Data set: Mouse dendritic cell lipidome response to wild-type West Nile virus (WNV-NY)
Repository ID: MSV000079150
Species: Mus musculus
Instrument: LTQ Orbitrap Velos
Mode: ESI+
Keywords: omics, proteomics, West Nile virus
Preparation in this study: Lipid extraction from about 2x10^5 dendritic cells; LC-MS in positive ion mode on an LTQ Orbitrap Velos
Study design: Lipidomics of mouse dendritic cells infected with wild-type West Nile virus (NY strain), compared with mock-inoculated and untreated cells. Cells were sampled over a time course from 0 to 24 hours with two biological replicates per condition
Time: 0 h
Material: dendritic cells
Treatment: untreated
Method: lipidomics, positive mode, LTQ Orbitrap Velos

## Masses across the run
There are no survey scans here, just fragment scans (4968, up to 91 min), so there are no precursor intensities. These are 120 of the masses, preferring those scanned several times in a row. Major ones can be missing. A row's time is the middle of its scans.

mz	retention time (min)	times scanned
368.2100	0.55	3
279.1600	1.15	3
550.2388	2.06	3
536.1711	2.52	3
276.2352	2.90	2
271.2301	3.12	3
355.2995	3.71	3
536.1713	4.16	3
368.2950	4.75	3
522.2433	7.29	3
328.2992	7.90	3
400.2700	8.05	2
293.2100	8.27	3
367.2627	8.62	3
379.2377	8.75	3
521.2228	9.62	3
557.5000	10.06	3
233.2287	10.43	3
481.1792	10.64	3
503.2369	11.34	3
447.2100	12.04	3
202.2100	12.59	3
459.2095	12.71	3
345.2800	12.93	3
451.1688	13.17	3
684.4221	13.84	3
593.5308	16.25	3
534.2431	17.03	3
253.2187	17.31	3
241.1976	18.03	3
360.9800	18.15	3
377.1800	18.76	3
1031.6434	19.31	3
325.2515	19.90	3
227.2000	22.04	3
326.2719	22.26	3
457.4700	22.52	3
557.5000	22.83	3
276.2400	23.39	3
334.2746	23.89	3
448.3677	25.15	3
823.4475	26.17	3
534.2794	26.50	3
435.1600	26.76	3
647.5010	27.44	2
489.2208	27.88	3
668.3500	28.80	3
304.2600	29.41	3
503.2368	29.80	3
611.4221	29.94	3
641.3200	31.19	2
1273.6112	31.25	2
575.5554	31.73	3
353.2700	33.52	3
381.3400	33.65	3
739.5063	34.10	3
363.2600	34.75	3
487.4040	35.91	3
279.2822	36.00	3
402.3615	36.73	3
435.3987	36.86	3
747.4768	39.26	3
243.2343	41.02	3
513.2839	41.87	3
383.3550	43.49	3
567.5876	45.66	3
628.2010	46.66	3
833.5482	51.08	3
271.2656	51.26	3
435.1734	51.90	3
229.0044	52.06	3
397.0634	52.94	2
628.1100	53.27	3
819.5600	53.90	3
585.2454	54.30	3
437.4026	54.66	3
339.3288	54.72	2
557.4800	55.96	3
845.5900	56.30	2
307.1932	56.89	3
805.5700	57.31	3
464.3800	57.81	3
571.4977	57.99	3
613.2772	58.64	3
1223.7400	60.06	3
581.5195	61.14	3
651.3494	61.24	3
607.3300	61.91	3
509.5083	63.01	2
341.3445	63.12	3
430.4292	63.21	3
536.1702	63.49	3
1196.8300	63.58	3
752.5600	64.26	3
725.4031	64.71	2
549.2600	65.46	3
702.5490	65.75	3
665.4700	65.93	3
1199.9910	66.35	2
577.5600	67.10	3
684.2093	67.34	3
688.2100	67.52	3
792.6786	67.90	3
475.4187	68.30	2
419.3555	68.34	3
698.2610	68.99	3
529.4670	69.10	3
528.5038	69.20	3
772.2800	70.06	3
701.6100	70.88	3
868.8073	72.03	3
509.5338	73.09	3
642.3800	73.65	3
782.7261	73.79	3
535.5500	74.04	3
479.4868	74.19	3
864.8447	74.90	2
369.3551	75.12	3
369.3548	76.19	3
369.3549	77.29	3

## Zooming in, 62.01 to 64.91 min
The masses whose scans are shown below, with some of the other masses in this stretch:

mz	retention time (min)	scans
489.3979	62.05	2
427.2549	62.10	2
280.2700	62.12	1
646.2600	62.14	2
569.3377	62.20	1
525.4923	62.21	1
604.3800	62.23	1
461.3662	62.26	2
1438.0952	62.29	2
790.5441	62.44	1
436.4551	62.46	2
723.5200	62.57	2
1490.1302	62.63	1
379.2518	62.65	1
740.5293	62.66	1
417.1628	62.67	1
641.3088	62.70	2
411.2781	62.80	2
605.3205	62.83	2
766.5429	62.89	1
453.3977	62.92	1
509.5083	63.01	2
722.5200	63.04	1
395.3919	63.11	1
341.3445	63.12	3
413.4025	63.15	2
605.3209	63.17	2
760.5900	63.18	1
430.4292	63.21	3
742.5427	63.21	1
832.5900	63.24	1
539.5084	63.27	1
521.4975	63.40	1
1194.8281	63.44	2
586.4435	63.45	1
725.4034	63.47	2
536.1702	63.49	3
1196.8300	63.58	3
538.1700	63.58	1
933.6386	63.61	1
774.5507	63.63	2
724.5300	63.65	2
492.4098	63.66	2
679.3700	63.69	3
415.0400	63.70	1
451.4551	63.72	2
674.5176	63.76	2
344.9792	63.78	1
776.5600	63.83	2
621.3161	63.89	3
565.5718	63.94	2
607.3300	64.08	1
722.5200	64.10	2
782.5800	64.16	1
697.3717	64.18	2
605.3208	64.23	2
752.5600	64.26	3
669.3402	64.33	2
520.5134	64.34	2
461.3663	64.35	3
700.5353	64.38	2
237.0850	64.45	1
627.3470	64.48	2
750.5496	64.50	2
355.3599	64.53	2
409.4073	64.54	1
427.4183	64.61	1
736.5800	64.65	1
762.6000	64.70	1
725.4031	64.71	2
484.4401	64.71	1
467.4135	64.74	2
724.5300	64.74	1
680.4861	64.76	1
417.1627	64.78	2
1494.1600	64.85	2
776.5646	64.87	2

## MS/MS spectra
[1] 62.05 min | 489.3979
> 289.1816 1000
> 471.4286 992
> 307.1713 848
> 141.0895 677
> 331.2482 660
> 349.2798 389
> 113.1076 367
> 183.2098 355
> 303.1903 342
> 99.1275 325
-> Best ion formula, uncertain: C31H53O4+. Some main peaks are unassigned, so the spectrum may be mixed.

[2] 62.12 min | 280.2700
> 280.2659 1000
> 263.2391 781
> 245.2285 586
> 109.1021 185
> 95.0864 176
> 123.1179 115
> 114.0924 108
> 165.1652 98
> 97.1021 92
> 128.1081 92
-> No confident formula. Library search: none.

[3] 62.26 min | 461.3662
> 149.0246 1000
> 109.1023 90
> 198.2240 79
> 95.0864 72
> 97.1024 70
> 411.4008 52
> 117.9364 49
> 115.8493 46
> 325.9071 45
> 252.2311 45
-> Small ions: 109.1023 C8H13+, 97.1024 C7H13+, 95.0864 C7H11+. No confident formula. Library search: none.

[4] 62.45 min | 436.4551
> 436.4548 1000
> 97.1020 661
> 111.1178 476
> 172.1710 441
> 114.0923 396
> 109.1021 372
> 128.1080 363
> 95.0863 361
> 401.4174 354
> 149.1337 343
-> Level 4: C29H57NO | [M+H]+.
Annotated peaks:
436.4548 precursor
401.4174 C29H53+ (H2O + NH3 lost)
172.1710 C10H22NO+
149.1337 C11H17+
128.1080 C7H14NO+
114.0923 C6H12NO+
111.1178 C8H15+
109.1021 C8H13+
97.1020 C7H13+
95.0863 C7H11+

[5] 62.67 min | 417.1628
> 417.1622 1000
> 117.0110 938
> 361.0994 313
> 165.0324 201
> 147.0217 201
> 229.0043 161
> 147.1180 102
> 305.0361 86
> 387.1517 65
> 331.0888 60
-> [M+H]+ of C19H30O6P2; a weak lead is CC(C)(C)c1ccc(OP2OCC3(COP(O)OC3)CO2)c(C(C)(C)C)c1 or something close to it. (p = 0.52).
Annotated peaks:
417.1622 precursor
387.1517 C18H29O5P2+ (CH2O lost)
361.0994 C15H23O6P2+ (C4H8 lost)
331.0888 C14H21O5P2+ (C5H10O lost)
305.0361 C11H15O6P2+
229.0043 C5H11O6P2+
147.1180 C11H15+
147.0217 C5H8O3P+
Candidates for C19H30O6P2 [M+H]+, with the chance of each:
CC(C)(C)c1ccc(OP2OCC3(COP(O)OC3)CO2)c(C(C)(C)C)c1 35%
CC(C)(C)c1cccc(C(C)(C)C)c1OP1OCC2(COP(O)OC2)CO1 (in silico) 3%
something else 62%

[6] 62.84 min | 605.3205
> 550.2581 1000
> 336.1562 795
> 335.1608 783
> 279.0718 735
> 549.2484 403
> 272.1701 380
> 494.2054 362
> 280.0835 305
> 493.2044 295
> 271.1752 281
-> Composition C33H51O6P2+; not identified further. A better scan would help confirm this.

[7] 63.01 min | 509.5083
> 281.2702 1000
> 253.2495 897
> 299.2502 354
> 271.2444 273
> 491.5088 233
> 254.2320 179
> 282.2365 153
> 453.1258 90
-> Composition C32H65N2O2+; not identified further. A better scan would help confirm this. Some main peaks are unassigned, so the spectrum may be mixed.

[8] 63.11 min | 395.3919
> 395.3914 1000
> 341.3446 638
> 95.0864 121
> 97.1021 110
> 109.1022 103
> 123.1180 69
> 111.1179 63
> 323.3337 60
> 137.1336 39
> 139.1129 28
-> Best ion formula, uncertain: C26H51O2+. (p = 0.89).
Annotated peaks:
395.3914 precursor
341.3446 C22H45O2+ (C4H6 lost)
323.3337 C22H43O+ (C4H8O lost)
139.1129 C9H15O+
137.1336 C10H17+
123.1180 C9H15+
111.1179 C8H15+
109.1022 C8H13+
97.1021 C7H13+
95.0864 C7H11+

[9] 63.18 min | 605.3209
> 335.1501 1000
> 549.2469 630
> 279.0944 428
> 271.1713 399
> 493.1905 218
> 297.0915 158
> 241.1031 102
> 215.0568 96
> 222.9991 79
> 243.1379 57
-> Composition C33H51O6P2+; not identified further. A better scan would help confirm this.

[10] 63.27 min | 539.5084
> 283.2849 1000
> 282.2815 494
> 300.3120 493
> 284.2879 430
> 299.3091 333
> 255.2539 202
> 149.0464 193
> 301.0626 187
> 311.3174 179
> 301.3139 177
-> No confident formula. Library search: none.

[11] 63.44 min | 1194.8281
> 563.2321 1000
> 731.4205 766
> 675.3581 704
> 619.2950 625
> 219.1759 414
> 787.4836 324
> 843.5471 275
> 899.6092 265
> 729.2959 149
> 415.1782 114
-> Best ion formula, uncertain: C73H112NO12+. (p = 0.35).
Annotated peaks:
899.6092 C56H83O9+
843.5471 C52H75O9+
787.4836 C48H67O9+
731.4205 C44H59O9+
729.2959 C41H45O12+
675.3581 C40H51O9+
415.1782 C23H27O7+
219.1759 C15H23O+

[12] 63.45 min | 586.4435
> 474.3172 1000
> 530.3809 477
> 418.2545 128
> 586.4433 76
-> Ion C36H61NO3P+, likely [M+H]+ of C36H60NO3P; structure open. A better scan would help confirm this. (p = 0.77).
Annotated peaks:
586.4433 precursor
530.3809 C32H53NO3P+ (C4H8 lost)
474.3172 C28H45NO3P+
418.2545 C24H37NO3P+
Candidates for C36H60NO3P [M+H]+, with the chance of each:
CCCCN(CCCC)P(=O)(Oc1ccc(C(C)(C)C)cc1C(C)(C)C)Oc1ccc(C(C)(C)C)cc1C(C)(C)C (in silico) 9%
CC(C)(C)c1cc(C(C)(C)C)c(OP(N)(=O)Oc2c(C(C)(C)C)cc(C(C)(C)C)cc2C(C)(C)C)c(C(C)(C)C)c1 (in silico) 3%
something else 88%

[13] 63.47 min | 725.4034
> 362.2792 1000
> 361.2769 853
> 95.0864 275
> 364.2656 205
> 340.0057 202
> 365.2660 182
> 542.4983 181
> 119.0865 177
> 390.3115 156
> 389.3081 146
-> Small ions: 119.0865 C9H11+, 95.0864 C7H11+. No confident formula. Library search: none.

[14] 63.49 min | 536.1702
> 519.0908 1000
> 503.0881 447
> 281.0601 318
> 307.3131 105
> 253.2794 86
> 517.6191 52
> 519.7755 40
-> Reads as siloxane background ion. A better scan would help confirm this. (p = 0.93)

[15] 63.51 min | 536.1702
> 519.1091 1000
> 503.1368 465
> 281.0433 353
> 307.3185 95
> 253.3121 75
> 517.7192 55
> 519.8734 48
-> Reads as siloxane background ion. A better scan would help confirm this. (p = 0.93)

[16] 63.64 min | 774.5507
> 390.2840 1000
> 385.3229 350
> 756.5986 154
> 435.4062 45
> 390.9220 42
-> Composition C45H77NO7P+; not identified further. A better scan would help confirm this. (p = 0.98).
Annotated peaks:
390.2840 C27H36NO+

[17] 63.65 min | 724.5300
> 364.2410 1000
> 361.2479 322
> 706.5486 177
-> Best ion formula, uncertain: C41H75NO7P+. A better scan would help confirm this. (p = 0.76)

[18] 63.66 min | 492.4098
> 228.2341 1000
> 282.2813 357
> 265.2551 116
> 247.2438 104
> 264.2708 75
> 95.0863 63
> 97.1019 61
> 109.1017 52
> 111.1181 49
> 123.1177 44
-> Formula candidates: C30H54NO4+, score 0.88. The first would be C30H53NO4 as [M+H]+. Under C30H54NO4+: peaks explained: 282.2813 C18H36NO+, 265.2551 C18H33O+, 264.2708 C18H34N+, 247.2438 C18H31+, 228.2341 C14H30NO+, 123.1177 C9H15+, 111.1181 C8H15+, 109.1017 C8H13+, 97.1019 C7H13+, 95.0863 C7H11+. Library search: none.

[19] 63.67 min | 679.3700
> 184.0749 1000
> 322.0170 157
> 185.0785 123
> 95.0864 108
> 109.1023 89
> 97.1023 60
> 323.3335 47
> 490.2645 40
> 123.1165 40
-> Small ions: 109.1023 C8H13+, 97.1023 C7H13+, 95.0864 C7H11+. No confident formula. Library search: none.

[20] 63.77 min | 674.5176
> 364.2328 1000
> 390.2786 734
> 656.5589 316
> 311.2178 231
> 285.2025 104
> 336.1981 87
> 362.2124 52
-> Best ion formula, uncertain: C37H73NO7P+.

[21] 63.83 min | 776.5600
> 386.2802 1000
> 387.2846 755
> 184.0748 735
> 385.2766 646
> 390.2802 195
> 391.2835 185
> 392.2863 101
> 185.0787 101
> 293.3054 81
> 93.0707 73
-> Small ions: 93.0707 C7H9+. No confident formula. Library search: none.

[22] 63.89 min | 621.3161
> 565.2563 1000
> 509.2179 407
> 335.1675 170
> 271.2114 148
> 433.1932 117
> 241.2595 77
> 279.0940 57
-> Composition C33H51O7P2+; not identified further. A better scan would help confirm this. Some main peaks are unassigned, so the spectrum may be mixed.

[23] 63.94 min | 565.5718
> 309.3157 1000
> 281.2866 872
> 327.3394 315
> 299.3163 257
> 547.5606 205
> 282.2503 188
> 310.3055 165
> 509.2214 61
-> Best ion formula, uncertain: C36H73N2O2+.

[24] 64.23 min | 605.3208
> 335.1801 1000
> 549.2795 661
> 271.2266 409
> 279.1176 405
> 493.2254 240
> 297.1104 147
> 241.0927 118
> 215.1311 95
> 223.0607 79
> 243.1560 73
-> Likely Bis (2,4-di-tert-butylphenyl) pentaerythritol diphosphite, CC(C)(C)c1ccc(OP2OCC3(CO2)COP(Oc2ccc(C(C)(C)C)cc2C(C)(C)C)OC3)c(C(C)(C)C)c1 (C33H50O6P2, [M+H]+). (p = 0.73). Class: Benzene and substituted derivatives. A better scan would help confirm this.
Annotated peaks:
335.1801 C19H28O3P+
279.1176 C15H20O3P+
Candidates for C33H50O6P2 [M+H]+, with the chance of each:
Bis (2,4-di-tert-butylphenyl) pentaerythritol diphosphite, CC(C)(C)c1ccc(OP2OCC3(CO2)COP(Oc2ccc(C(C)(C)C)cc2C(C)(C)C)OC3)c(C(C)(C)C)c1 73%
something else 27%

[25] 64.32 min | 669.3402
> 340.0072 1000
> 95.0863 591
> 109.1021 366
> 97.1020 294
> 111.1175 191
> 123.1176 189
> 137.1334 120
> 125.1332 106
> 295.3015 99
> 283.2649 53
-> Small ions: 137.1334 C10H17+, 125.1332 C9H17+, 123.1176 C9H15+, 111.1175 C8H15+, 109.1021 C8H13+, 97.1020 C7H13+, 95.0863 C7H11+. No confident formula. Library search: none.

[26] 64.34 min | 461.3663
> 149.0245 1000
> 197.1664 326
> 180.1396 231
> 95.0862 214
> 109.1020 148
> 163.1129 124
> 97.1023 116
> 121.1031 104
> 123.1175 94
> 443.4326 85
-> Best ion formula, uncertain: C29H49O4+. (p = 0.67).
Annotated peaks:
163.1129 C11H15O+
149.0245 C8H5O3+
123.1175 C9H15+
121.1031 C9H13+
109.1020 C8H13+
97.1023 C7H13+
95.0862 C7H11+
Candidates for C29H48O4 [M+H]+, with the chance of each:
1-O-decyl 2-O-undecyl benzene-1,2-dicarboxylate, CCCCCCCCCCCOC(=O)c1ccccc1C(=O)OCCCCCCCCCC 17%
CCCCCCCCCCCCCCOC(=O)c1ccccc1C(=O)OC(C)CCC(C)C 3%
something else 80%

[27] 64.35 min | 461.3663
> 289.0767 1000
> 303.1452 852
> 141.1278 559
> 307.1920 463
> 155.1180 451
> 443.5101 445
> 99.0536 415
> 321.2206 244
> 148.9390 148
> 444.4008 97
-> Best ion formula, uncertain: C29H49O4+. Some main peaks are unassigned, so the spectrum may be mixed.

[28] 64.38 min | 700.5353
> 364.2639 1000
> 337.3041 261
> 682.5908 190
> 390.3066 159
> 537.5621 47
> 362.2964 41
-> Composition C39H75NO7P+; not identified further. A better scan would help confirm this. (p = 0.97).
Annotated peaks:
364.2639 C18H39NO4P+

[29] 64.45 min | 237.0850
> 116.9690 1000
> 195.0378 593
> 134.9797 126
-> Reads as calcium adduct ion (CaC8H21O3S+). (p = 0.93)

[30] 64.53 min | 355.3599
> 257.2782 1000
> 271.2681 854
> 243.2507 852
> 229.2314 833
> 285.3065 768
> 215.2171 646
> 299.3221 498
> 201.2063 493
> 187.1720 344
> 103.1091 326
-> Composition C23H47O2+; not identified further. A better scan would help confirm this. Some main peaks are unassigned, so the spectrum may be mixed.

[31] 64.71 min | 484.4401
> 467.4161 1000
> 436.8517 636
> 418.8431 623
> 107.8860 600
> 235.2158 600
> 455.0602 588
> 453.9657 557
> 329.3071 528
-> Composition C29H58NO4+; not identified further.

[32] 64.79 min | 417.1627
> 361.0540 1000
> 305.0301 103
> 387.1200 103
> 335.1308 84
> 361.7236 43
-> Composition C19H31O6P2+; not identified further. A better scan would help confirm this. Some main peaks are unassigned, so the spectrum may be mixed.

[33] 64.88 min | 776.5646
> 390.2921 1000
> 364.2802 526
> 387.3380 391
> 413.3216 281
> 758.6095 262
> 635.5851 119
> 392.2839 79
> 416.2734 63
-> Composition C45H79NO7P+; not identified further. A better scan would help confirm this. (p = 0.98).
Annotated peaks:
413.3216 C24H46O3P+
392.2839 C23H38NO4+

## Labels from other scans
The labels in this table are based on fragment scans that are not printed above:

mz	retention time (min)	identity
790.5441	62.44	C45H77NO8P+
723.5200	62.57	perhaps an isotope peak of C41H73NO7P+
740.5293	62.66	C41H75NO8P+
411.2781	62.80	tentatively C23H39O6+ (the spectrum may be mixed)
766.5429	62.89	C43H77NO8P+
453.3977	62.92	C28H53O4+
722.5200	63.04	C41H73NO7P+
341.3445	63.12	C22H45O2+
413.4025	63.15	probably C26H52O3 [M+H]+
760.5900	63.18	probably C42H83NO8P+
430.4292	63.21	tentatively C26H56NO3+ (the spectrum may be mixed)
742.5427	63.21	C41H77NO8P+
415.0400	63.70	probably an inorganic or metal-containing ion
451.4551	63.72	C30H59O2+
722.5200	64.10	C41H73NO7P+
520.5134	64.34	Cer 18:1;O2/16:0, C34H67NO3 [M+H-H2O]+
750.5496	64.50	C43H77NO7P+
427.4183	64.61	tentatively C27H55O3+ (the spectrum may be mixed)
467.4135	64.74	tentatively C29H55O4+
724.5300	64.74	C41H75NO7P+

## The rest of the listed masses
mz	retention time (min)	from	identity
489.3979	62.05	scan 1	tentatively C31H53O4+ (the spectrum may be mixed)
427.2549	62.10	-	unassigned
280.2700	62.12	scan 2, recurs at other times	unassigned (perhaps background, or a peak's tail)
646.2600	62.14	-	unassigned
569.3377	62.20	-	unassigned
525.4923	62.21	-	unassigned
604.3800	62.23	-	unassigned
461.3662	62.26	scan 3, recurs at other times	unassigned (perhaps background, or a peak's tail)
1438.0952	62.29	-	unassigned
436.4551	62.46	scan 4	probably C29H57NO [M+H]+
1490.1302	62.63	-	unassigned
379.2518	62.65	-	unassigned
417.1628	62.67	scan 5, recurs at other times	tentatively CC(C)(C)c1ccc(OP2OCC3(COP(O)OC3)CO2)c(C(C)(C)C)c1 or an isomer, C19H30O6P2 [M+H]+, usually a lab contaminant (perhaps background, or a peak's tail)
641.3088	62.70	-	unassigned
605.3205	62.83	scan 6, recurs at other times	probably C33H51O6P2+ (perhaps background, or a peak's tail)
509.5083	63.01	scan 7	probably C32H65N2O2+ (the spectrum may be mixed)
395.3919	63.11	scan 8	tentatively C26H51O2+
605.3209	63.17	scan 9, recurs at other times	probably C33H51O6P2+ (perhaps background, or a peak's tail)
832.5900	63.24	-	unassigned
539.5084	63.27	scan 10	unassigned
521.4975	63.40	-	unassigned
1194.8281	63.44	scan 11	tentatively C73H112NO12+
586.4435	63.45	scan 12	probably C36H60NO3P [M+H]+
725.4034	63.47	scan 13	unassigned
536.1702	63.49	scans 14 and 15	probably a siloxane background ion
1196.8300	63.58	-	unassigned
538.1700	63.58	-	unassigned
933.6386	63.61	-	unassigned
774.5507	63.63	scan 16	probably C45H77NO7P+
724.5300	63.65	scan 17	tentatively C41H75NO7P+
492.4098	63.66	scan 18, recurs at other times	unassigned (perhaps background, or a peak's tail)
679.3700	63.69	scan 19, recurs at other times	unassigned (perhaps background, or a peak's tail)
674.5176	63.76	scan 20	tentatively C37H73NO7P+
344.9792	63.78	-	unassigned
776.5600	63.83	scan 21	unassigned
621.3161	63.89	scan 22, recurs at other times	probably C33H51O7P2+ (the spectrum may be mixed) (perhaps background, or a peak's tail)
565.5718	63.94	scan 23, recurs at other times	tentatively C36H73N2O2+ (perhaps background, or a peak's tail)
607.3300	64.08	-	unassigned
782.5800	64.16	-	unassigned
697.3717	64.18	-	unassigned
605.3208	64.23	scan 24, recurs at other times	likely Bis (2,4-di-tert-butylphenyl) pentaerythritol diphosphite, C33H50O6P2 [M+H]+, usually a lab contaminant (perhaps background, or a peak's tail)
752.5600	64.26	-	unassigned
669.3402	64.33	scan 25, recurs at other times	unassigned (perhaps background, or a peak's tail)
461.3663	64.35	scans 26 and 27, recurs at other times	tentatively C29H49O4+ (perhaps background, or a peak's tail)
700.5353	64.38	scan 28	probably C39H75NO7P+
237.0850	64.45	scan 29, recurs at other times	probably a calcium adduct ion (perhaps background, or a peak's tail)
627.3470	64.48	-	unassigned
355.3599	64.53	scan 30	probably C23H47O2+ (the spectrum may be mixed)
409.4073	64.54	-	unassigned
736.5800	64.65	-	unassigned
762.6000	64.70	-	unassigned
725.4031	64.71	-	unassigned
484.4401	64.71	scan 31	probably C29H58NO4+
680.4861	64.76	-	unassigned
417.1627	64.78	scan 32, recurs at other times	probably C19H31O6P2+ (the spectrum may be mixed) (perhaps background, or a peak's tail)
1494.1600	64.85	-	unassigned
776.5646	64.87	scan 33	probably C45H79NO7P+